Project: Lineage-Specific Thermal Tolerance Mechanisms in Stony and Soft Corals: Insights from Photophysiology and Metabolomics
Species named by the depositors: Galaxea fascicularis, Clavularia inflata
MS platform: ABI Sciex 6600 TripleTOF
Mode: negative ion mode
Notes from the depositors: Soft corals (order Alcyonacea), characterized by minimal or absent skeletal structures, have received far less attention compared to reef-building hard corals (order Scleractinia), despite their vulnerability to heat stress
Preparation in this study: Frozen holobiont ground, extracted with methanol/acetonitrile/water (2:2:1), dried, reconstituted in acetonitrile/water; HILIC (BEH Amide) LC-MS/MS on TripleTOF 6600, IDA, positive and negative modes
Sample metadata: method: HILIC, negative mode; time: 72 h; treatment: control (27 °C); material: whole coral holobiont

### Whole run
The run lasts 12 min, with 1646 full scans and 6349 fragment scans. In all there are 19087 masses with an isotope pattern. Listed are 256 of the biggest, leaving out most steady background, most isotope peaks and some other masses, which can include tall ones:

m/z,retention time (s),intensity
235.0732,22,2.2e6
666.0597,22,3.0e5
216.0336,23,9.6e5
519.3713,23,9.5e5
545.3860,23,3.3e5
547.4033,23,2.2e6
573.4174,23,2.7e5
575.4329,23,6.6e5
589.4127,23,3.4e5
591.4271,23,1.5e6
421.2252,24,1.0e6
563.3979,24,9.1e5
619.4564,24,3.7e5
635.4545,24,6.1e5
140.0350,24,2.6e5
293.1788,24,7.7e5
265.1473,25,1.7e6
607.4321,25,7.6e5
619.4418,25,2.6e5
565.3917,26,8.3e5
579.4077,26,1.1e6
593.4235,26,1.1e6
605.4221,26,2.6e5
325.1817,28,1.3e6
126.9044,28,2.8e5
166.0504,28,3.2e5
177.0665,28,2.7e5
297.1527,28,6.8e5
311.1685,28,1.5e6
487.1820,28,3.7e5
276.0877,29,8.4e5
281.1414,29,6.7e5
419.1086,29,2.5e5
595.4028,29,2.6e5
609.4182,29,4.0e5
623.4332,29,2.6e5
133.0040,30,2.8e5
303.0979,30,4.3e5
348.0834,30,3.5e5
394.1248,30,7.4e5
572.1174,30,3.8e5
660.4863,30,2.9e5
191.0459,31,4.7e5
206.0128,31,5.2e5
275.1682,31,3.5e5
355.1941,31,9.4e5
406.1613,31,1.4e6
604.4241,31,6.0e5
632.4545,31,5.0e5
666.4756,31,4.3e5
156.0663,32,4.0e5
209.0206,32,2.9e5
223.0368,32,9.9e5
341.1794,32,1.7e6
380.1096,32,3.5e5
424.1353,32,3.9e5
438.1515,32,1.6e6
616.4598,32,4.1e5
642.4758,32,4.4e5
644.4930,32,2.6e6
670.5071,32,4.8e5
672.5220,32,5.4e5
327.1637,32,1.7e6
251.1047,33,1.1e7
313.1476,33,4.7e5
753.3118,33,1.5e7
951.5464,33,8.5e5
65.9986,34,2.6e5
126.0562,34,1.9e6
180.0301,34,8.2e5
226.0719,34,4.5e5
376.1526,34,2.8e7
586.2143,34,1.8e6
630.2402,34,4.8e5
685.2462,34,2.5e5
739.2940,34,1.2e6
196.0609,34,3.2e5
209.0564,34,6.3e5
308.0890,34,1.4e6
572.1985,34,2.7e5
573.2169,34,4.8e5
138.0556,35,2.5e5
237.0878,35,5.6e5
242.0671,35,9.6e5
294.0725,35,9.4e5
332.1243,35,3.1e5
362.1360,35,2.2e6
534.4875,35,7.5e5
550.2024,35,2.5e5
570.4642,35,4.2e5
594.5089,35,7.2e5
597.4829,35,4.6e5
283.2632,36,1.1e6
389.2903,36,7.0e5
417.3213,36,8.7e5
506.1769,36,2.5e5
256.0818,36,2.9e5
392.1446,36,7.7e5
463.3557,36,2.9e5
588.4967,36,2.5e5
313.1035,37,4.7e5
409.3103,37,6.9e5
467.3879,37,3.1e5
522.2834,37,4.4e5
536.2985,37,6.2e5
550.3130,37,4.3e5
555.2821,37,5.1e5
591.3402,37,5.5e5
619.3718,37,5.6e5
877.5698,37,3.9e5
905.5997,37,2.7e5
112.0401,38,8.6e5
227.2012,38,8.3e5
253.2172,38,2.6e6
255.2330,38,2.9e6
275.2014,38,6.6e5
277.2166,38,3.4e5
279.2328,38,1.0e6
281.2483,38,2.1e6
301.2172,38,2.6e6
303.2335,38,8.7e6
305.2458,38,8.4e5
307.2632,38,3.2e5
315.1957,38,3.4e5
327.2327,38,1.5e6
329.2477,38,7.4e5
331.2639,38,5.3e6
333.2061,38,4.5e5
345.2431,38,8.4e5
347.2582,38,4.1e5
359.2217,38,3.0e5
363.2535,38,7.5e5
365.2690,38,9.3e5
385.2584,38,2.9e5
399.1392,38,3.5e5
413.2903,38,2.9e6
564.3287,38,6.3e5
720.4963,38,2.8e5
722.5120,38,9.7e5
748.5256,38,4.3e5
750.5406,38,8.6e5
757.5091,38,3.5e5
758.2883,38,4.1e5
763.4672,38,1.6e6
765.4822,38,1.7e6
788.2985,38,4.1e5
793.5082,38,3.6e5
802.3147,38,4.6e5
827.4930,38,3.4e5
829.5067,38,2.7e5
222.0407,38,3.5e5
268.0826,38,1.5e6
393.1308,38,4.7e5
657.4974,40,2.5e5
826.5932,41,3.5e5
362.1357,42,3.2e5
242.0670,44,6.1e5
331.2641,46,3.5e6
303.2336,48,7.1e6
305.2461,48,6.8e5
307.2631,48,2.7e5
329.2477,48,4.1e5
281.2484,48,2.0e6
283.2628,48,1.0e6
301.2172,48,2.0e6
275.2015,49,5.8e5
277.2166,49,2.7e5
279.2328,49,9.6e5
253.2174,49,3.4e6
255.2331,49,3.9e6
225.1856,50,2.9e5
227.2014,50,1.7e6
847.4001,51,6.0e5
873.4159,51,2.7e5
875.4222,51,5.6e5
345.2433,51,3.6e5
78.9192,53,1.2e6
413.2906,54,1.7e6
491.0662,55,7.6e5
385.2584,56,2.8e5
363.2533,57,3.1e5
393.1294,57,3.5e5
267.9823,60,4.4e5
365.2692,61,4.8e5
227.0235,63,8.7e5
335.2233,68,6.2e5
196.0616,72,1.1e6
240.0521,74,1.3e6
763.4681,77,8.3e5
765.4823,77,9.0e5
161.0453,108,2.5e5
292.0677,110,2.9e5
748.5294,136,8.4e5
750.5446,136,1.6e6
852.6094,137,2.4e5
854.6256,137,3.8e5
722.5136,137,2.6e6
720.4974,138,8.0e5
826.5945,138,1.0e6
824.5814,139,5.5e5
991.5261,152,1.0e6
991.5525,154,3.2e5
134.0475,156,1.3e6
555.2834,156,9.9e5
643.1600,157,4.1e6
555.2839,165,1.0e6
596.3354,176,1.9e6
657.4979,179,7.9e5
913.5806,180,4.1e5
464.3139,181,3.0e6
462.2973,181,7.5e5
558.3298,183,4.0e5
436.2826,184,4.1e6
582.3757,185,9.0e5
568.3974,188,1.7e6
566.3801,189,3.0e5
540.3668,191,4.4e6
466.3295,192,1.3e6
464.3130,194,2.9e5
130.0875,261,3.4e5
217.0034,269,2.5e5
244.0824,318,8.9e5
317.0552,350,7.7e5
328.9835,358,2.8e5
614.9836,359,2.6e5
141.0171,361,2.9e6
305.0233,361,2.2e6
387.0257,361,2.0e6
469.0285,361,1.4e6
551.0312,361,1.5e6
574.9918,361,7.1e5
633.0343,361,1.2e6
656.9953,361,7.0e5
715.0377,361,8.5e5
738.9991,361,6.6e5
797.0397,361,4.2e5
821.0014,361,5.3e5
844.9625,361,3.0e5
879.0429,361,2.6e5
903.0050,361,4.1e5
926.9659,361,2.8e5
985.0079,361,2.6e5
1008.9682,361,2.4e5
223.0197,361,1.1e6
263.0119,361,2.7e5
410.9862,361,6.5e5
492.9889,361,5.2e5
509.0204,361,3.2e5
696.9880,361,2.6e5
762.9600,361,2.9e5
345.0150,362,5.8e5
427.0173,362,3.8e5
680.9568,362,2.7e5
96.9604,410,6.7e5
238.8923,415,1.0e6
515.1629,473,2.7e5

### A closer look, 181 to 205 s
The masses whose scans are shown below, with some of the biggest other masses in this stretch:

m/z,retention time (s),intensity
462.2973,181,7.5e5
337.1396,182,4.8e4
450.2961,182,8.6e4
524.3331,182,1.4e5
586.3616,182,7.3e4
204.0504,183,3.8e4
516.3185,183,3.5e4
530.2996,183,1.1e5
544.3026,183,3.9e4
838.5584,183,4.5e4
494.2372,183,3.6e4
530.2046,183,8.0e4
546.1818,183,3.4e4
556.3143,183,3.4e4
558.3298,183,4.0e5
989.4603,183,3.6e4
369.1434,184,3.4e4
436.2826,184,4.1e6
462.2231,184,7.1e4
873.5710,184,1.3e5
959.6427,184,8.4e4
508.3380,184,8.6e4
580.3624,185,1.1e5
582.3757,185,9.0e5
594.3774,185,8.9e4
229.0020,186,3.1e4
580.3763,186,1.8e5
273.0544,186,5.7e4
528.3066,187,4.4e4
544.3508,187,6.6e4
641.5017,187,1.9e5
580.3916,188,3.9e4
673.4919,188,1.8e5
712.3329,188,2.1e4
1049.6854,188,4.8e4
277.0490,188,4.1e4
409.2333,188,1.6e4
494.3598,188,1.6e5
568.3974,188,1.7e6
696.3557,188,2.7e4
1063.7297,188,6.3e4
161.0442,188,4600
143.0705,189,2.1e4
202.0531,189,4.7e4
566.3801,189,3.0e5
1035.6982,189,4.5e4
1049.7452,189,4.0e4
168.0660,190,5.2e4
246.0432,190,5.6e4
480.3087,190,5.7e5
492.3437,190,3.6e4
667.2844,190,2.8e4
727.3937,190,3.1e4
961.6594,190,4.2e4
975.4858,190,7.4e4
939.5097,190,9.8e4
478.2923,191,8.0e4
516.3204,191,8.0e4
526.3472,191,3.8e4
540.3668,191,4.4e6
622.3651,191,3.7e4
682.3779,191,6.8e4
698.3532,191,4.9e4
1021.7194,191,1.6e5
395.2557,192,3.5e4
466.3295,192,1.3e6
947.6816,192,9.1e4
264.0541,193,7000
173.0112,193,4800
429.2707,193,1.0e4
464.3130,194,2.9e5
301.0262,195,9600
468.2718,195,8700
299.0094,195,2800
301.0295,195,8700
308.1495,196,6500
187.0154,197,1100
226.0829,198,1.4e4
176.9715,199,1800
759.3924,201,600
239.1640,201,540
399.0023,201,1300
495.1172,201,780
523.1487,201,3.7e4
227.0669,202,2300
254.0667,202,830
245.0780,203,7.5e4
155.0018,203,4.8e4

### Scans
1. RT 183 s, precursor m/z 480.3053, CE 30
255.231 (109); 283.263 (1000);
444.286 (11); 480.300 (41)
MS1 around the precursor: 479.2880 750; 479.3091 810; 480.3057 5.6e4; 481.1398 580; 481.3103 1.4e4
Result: Probably LPE 18:0, C23H48NO7P, as [M-H]-. (p = 0.83).
Assigned peaks: m/z 255.231 C16H31O2-; m/z 283.263 C18H35O2-

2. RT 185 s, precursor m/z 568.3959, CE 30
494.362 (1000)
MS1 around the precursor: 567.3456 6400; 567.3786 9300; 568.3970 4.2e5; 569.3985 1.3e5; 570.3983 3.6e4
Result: Likely formula C26H56NO6P ([M+CH3COO]-, ion C28H59NO8P-). A better scan would help confirm this. (p = 0.76).
Assigned peaks: m/z 494.362 C25H53NO6P-

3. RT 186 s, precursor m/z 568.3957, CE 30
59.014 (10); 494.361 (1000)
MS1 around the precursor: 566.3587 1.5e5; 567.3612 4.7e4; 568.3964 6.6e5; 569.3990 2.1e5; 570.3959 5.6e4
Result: Likely formula C26H56NO6P ([M+CH3COO]-, ion C28H59NO8P-). (p = 0.82). Likely class: Glycerophospholipids.
Assigned peaks: m/z 494.361 C25H53NO6P-

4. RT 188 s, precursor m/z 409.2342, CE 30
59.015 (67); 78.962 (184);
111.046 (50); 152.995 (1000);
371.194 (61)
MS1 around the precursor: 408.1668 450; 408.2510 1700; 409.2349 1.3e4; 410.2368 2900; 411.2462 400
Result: Likely formula C19H39O7P ([M-H]-, ion C19H38O7P-). (p = 0.80).
Assigned peaks: m/z 59.015 C2H3O2-; m/z 111.046 C6H7O2-; m/z 152.995 C3H6O5P-

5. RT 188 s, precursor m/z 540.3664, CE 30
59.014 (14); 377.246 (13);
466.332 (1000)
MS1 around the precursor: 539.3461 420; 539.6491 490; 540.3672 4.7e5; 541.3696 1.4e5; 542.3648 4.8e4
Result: Best ion formula, uncertain: C26H55NO8P-. (p = 0.79). Likely class: Glycerophospholipids.
Assigned peaks: m/z 466.332 C23H49NO6P-

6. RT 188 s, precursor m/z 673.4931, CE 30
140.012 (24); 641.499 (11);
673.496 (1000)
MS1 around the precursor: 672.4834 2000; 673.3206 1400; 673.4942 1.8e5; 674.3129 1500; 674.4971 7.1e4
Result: Best ion formula, uncertain: C36H70N2O7P-. (p = 0.64).
Assigned peaks: m/z 140.012 C2H7NO4P-; m/z 673.496 precursor

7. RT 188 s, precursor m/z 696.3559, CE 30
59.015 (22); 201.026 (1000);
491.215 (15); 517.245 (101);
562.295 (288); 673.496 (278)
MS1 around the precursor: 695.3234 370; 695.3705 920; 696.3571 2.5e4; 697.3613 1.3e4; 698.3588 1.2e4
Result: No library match. Formula candidates: C35H54NO13-, score 0.13.

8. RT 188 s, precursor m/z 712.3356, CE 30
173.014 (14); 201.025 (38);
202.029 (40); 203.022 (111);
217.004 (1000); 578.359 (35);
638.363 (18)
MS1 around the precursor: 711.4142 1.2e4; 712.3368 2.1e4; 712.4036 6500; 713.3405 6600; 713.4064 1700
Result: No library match. Formula candidates: C35H54NO12S-, score 0.14.

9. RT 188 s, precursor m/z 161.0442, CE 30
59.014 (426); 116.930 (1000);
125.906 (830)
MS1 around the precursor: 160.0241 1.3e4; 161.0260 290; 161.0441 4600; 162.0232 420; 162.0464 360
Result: Best ion formula, uncertain: C6H9O5-. This spectrum alone may not be enough to confirm it. Much of the strong signal is not assigned to this ion.

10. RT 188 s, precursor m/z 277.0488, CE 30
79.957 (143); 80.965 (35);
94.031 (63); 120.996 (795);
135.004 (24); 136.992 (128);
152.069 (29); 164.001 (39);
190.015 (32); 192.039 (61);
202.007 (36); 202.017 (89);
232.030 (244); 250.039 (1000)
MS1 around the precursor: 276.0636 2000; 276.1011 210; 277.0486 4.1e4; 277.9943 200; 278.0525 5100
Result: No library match. Formula candidates: C9H13N2O6S-, score 0.54. If right, neutral C9H14N2O6S, [M-H]-. Assuming C9H13N2O6S-: assigned ions: 250.039 C8H12NO6S-, 232.030 C8H10NO5S-, 202.017 C7H8NO4S-, 136.992 C3H5O4S-, 120.996 C3H5O3S-, 94.031 C5H4NO-. Neutral losses: HCN to 250.039.

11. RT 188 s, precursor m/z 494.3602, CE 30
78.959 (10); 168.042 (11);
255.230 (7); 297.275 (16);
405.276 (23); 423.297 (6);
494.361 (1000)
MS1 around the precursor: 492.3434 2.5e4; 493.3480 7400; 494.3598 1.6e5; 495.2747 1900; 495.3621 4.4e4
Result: Elutes with scan 2, whose fragments include this mass, so it may be a piece broken off in the ion source. Going by this scan only: Best ion formula, uncertain: C25H53NO6P-. (p = 0.68).
Assigned peaks: m/z 78.959 O3P-; m/z 168.042 C4H11NO4P-; m/z 255.230 C16H31O2-; m/z 405.276 C21H42O5P-; m/z 494.361 precursor
Chance of each structure for C25H54NO6P [M-H]-: CCCCCCCCCCCCCCCCCCOCC(O)COP(=O)(O)OCCN(C)C, p=0.14; none of these, p=0.86

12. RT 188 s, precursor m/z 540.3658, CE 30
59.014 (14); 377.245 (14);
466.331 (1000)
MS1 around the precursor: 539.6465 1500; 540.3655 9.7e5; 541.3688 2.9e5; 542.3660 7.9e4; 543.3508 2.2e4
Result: Best ion formula, uncertain: C26H55NO8P-. (p = 0.79). Likely class: Glycerophospholipids.
Assigned peaks: m/z 466.331 C23H49NO6P-

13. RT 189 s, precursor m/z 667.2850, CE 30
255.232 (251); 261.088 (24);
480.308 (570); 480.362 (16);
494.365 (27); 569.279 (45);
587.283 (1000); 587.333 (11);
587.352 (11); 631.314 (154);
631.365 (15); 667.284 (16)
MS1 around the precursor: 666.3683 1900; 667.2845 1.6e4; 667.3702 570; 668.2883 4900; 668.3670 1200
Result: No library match. Formula candidates: C34H48ClO11-, score 0.11.

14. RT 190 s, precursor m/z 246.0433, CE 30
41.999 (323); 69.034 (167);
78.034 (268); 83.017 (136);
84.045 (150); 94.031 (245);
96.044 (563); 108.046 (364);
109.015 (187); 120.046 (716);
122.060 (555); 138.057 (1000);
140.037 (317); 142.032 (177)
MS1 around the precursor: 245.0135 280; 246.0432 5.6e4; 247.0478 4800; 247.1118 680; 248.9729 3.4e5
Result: Likely formula C9H13NO5S ([M-H]-, ion C9H12NO5S-). (p = 0.98).
Assigned peaks: m/z 41.999 CNO-; m/z 69.034 C4H5O-; m/z 78.034 C5H4N-; m/z 84.045 C4H6NO-; m/z 94.031 C5H4NO-; m/z 96.044 C5H6NO-; m/z 108.046 C6H6NO-; m/z 109.015 C2H5O5-; m/z 120.046 C7H6NO-; m/z 122.060 C7H8NO-; m/z 138.057 C7H8NO2-; m/z 140.037 C6H6NO3-; m/z 142.032 C6H8NOS-

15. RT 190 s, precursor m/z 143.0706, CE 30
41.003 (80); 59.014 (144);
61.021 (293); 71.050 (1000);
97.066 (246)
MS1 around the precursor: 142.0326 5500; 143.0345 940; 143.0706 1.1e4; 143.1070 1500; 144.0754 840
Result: The ion is C7H11O3-. (p = 0.98).
Assigned peaks: m/z 41.003 C2HO-; m/z 59.014 C2H3O2-; m/z 71.050 C4H7O-; m/z 97.066 C6H9O-

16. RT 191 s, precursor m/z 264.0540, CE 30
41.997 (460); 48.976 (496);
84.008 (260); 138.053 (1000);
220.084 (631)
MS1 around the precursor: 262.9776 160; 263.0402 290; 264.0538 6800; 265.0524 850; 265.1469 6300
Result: The ion is C9H14NO6S-. This ion alone may not settle the call. (p = 0.90).
Assigned peaks: m/z 48.976 HOS-; m/z 84.008 C3H2NO2-; m/z 220.084 C8H14NO6-

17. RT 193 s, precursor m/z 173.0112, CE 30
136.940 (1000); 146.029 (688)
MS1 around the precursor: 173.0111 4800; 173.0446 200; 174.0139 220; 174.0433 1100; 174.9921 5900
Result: Best ion formula, uncertain: C3H9O6S-. This ion alone may not settle the call. Much of the strong signal is not assigned to this ion.

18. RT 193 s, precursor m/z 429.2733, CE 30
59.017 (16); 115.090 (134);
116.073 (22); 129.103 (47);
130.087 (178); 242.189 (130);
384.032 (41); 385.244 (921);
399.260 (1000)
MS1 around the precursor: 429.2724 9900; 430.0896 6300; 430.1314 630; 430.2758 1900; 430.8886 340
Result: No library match. Formula candidates: C18H42N2O7P-, score 0.08.

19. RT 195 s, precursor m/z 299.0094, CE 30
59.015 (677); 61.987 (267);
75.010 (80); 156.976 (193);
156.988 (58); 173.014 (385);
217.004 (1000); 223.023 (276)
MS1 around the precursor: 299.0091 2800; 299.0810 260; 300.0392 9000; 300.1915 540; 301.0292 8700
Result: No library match. Formula candidates: C7H12N2O7PS-, score 0.18. Low-mass fragments fit 59.015 C2H3O2-.

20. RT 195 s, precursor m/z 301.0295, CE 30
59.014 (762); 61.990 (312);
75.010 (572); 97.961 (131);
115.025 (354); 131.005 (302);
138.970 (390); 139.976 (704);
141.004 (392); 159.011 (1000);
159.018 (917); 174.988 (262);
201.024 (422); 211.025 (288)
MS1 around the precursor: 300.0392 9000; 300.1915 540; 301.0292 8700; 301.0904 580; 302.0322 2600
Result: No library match. No formula scored well. Low-mass fragments fit 75.010 C2H3O3-, 59.014 C2H3O2-.

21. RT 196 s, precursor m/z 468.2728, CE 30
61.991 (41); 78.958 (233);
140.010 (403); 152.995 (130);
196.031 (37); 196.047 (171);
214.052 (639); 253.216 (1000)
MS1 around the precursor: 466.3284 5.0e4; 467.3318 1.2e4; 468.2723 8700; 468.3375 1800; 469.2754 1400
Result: Best ion formula, uncertain: C21H43NO8P-. This ion alone may not settle the call. (p = 0.71).
Assigned peaks: m/z 78.958 O3P-; m/z 140.010 C2H7NO4P-; m/z 152.995 C3H6O5P-; m/z 253.216 C16H29O2-

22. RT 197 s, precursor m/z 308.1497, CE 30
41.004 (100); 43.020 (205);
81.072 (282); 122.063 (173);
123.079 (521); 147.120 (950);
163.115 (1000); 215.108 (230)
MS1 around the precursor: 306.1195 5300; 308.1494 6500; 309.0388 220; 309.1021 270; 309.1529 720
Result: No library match. No formula scored well. Low-mass fragments fit 81.072 C6H9-, 43.020 C2H3O-, 41.004 C2HO-.

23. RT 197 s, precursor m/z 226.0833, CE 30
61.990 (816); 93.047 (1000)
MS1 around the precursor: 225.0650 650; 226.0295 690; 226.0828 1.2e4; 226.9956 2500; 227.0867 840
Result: The ion is C9H12N3O4-. A better scan would help confirm this.

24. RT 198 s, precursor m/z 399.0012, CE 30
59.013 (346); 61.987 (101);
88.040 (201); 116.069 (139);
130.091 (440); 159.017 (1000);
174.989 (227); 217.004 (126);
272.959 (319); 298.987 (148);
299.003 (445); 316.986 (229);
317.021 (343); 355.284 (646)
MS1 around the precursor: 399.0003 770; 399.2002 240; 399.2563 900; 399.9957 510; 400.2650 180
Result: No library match. No formula scored well. Low-mass fragments fit 88.040 C3H6NO2-, 59.013 C2H3O2-. The spectrum may be mixed.

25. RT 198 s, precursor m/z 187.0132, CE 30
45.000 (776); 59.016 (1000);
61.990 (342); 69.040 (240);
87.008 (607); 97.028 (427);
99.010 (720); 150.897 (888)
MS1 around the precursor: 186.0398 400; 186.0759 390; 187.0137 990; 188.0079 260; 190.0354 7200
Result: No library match. No formula scored well.

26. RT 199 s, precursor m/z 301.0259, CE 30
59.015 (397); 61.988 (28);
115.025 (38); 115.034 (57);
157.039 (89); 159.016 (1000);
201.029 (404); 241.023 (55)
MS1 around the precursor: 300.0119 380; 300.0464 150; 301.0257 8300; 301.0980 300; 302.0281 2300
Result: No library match. No formula scored well. Low-mass fragments fit 59.015 C2H3O2-.

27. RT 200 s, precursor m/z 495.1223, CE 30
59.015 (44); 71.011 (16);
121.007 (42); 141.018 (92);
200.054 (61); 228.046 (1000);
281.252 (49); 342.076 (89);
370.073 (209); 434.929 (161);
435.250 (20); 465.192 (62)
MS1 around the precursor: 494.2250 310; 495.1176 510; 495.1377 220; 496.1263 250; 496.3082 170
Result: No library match. Formula candidates: C25H23N2O7S-, score 0.09. The spectrum may be mixed.

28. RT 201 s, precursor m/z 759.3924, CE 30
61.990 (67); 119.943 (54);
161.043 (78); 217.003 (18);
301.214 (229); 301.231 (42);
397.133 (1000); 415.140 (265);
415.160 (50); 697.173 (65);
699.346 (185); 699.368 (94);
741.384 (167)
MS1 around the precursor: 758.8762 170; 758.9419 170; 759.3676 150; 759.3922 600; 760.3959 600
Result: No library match. No formula scored well. Neutral losses: H2O to 741.384.

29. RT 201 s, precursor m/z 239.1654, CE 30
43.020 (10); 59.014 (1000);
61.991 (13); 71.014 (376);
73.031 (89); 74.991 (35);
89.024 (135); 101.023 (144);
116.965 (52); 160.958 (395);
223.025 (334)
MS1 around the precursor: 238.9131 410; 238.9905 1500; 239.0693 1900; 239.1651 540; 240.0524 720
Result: Best ion formula, uncertain: C14H23O3-. (p = 0.61) The spectrum may be mixed.
Assigned peaks: m/z 59.014 C2H3O2-; m/z 71.014 C3H3O2-; m/z 73.031 C3H5O2-; m/z 89.024 C3H5O3-; m/z 101.023 C4H5O3-

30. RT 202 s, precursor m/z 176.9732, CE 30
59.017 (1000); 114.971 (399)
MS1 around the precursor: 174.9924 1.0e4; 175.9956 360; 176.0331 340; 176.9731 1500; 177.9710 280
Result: Reads as inorganic or metal-containing ion. A better scan would help confirm this. (p = 0.78)

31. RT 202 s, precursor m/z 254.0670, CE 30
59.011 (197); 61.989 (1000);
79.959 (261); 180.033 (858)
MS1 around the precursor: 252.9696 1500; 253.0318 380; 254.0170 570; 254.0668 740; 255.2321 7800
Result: Best ion formula, uncertain: C11H12NO6-. Much of the strong signal is not assigned to this ion. The spectrum may be mixed.

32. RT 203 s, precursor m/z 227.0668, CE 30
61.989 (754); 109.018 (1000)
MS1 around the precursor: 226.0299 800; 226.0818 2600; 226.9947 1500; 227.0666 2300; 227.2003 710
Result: The ion is C9H11N2O5-. This ion alone may not settle the call. (p = 0.93) The spectrum may be mixed.

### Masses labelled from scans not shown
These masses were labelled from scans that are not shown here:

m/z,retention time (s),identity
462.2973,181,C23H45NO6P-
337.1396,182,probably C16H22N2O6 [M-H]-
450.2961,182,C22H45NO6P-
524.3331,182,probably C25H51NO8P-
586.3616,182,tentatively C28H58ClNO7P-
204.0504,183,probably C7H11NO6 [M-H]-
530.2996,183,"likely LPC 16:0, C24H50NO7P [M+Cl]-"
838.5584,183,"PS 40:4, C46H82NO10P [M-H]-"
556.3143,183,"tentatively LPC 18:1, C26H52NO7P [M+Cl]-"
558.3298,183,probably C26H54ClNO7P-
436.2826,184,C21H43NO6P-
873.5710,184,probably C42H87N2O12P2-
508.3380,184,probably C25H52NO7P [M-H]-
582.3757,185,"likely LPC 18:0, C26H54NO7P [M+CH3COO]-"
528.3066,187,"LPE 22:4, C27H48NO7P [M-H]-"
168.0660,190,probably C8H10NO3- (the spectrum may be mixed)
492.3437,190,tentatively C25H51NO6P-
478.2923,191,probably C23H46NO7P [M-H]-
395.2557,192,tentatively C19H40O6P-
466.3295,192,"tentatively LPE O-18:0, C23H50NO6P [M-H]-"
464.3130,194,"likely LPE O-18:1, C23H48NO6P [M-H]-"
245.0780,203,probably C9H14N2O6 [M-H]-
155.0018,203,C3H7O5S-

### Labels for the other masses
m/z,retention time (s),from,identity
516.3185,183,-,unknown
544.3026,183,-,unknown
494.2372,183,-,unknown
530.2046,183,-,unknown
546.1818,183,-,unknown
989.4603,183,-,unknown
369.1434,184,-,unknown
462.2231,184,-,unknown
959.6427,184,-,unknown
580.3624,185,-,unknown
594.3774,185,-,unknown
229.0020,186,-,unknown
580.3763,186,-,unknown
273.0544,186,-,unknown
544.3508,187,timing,probably [M+Cl]- of the molecule that gives 568.3974 (C26H56NO6P)
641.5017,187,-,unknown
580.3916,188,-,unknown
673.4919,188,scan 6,tentatively C36H70N2O7P-
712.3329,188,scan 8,unknown
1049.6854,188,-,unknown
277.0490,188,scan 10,unknown
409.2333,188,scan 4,probably C19H39O7P [M-H]-
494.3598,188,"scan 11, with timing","C25H53NO6P-, probably an in-source fragment of the molecule that gives 568.3974 (C26H56NO6P)"
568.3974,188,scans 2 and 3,probably C26H56NO6P [M+CH3COO]-
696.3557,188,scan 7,unknown
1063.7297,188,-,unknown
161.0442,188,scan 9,tentatively C6H9O5- (the spectrum may be mixed)
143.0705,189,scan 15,C7H11O3-
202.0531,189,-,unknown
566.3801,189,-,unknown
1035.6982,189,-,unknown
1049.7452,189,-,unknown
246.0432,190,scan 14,probably C9H13NO5S [M-H]-
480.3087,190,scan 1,"likely LPE 18:0, C23H48NO7P [M-H]-"
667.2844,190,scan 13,unknown
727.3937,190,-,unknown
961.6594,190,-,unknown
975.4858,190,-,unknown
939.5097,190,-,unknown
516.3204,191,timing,probably [M+Cl]- of the molecule that gives 540.3668 (tentatively C24H52NO6P)
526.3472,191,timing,probably [M+CH3COO]- of the molecule that gives 466.3295 (tentatively LPE O-18:0)
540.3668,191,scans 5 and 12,"tentatively C26H55NO8P-, which with 516.3204 fits [M+CH3COO]- of C24H52NO6P"
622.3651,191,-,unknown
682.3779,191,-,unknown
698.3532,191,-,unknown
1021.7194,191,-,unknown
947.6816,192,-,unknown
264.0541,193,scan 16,probably C9H14NO6S-
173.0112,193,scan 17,tentatively C3H9O6S- (the spectrum may be mixed)
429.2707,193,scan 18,unknown
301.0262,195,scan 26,unknown
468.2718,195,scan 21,tentatively C21H43NO8P-
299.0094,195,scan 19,unknown
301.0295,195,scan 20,unknown
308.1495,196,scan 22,unknown
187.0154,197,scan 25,unknown
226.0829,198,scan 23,probably C9H12N3O4-
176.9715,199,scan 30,probably an inorganic or metal-containing ion
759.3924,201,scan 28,unknown
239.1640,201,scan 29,tentatively C14H23O3- (the spectrum may be mixed)
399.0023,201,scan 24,unknown
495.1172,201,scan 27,unknown
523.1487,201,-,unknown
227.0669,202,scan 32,probably C9H11N2O5- (the spectrum may be mixed)
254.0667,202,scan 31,tentatively C11H12NO6- (the spectrum may be mixed)

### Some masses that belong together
- At 188 s, 3 masses probably come from one molecule, C26H56NO6P: 568.3974 [M+CH3COO]-, 544.3508 [M+Cl]- and 494.3598 fragment.
- At 191 s, 2 masses probably come from one molecule, C24H52NO6P: 540.3668 [M+CH3COO]- and 516.3204 [M+Cl]-.
- At 192 s, 2 masses probably come from one molecule, tentatively LPE O-18:0 (C23H50NO6P): 466.3295 [M-H]- and 526.3472 [M+CH3COO]-.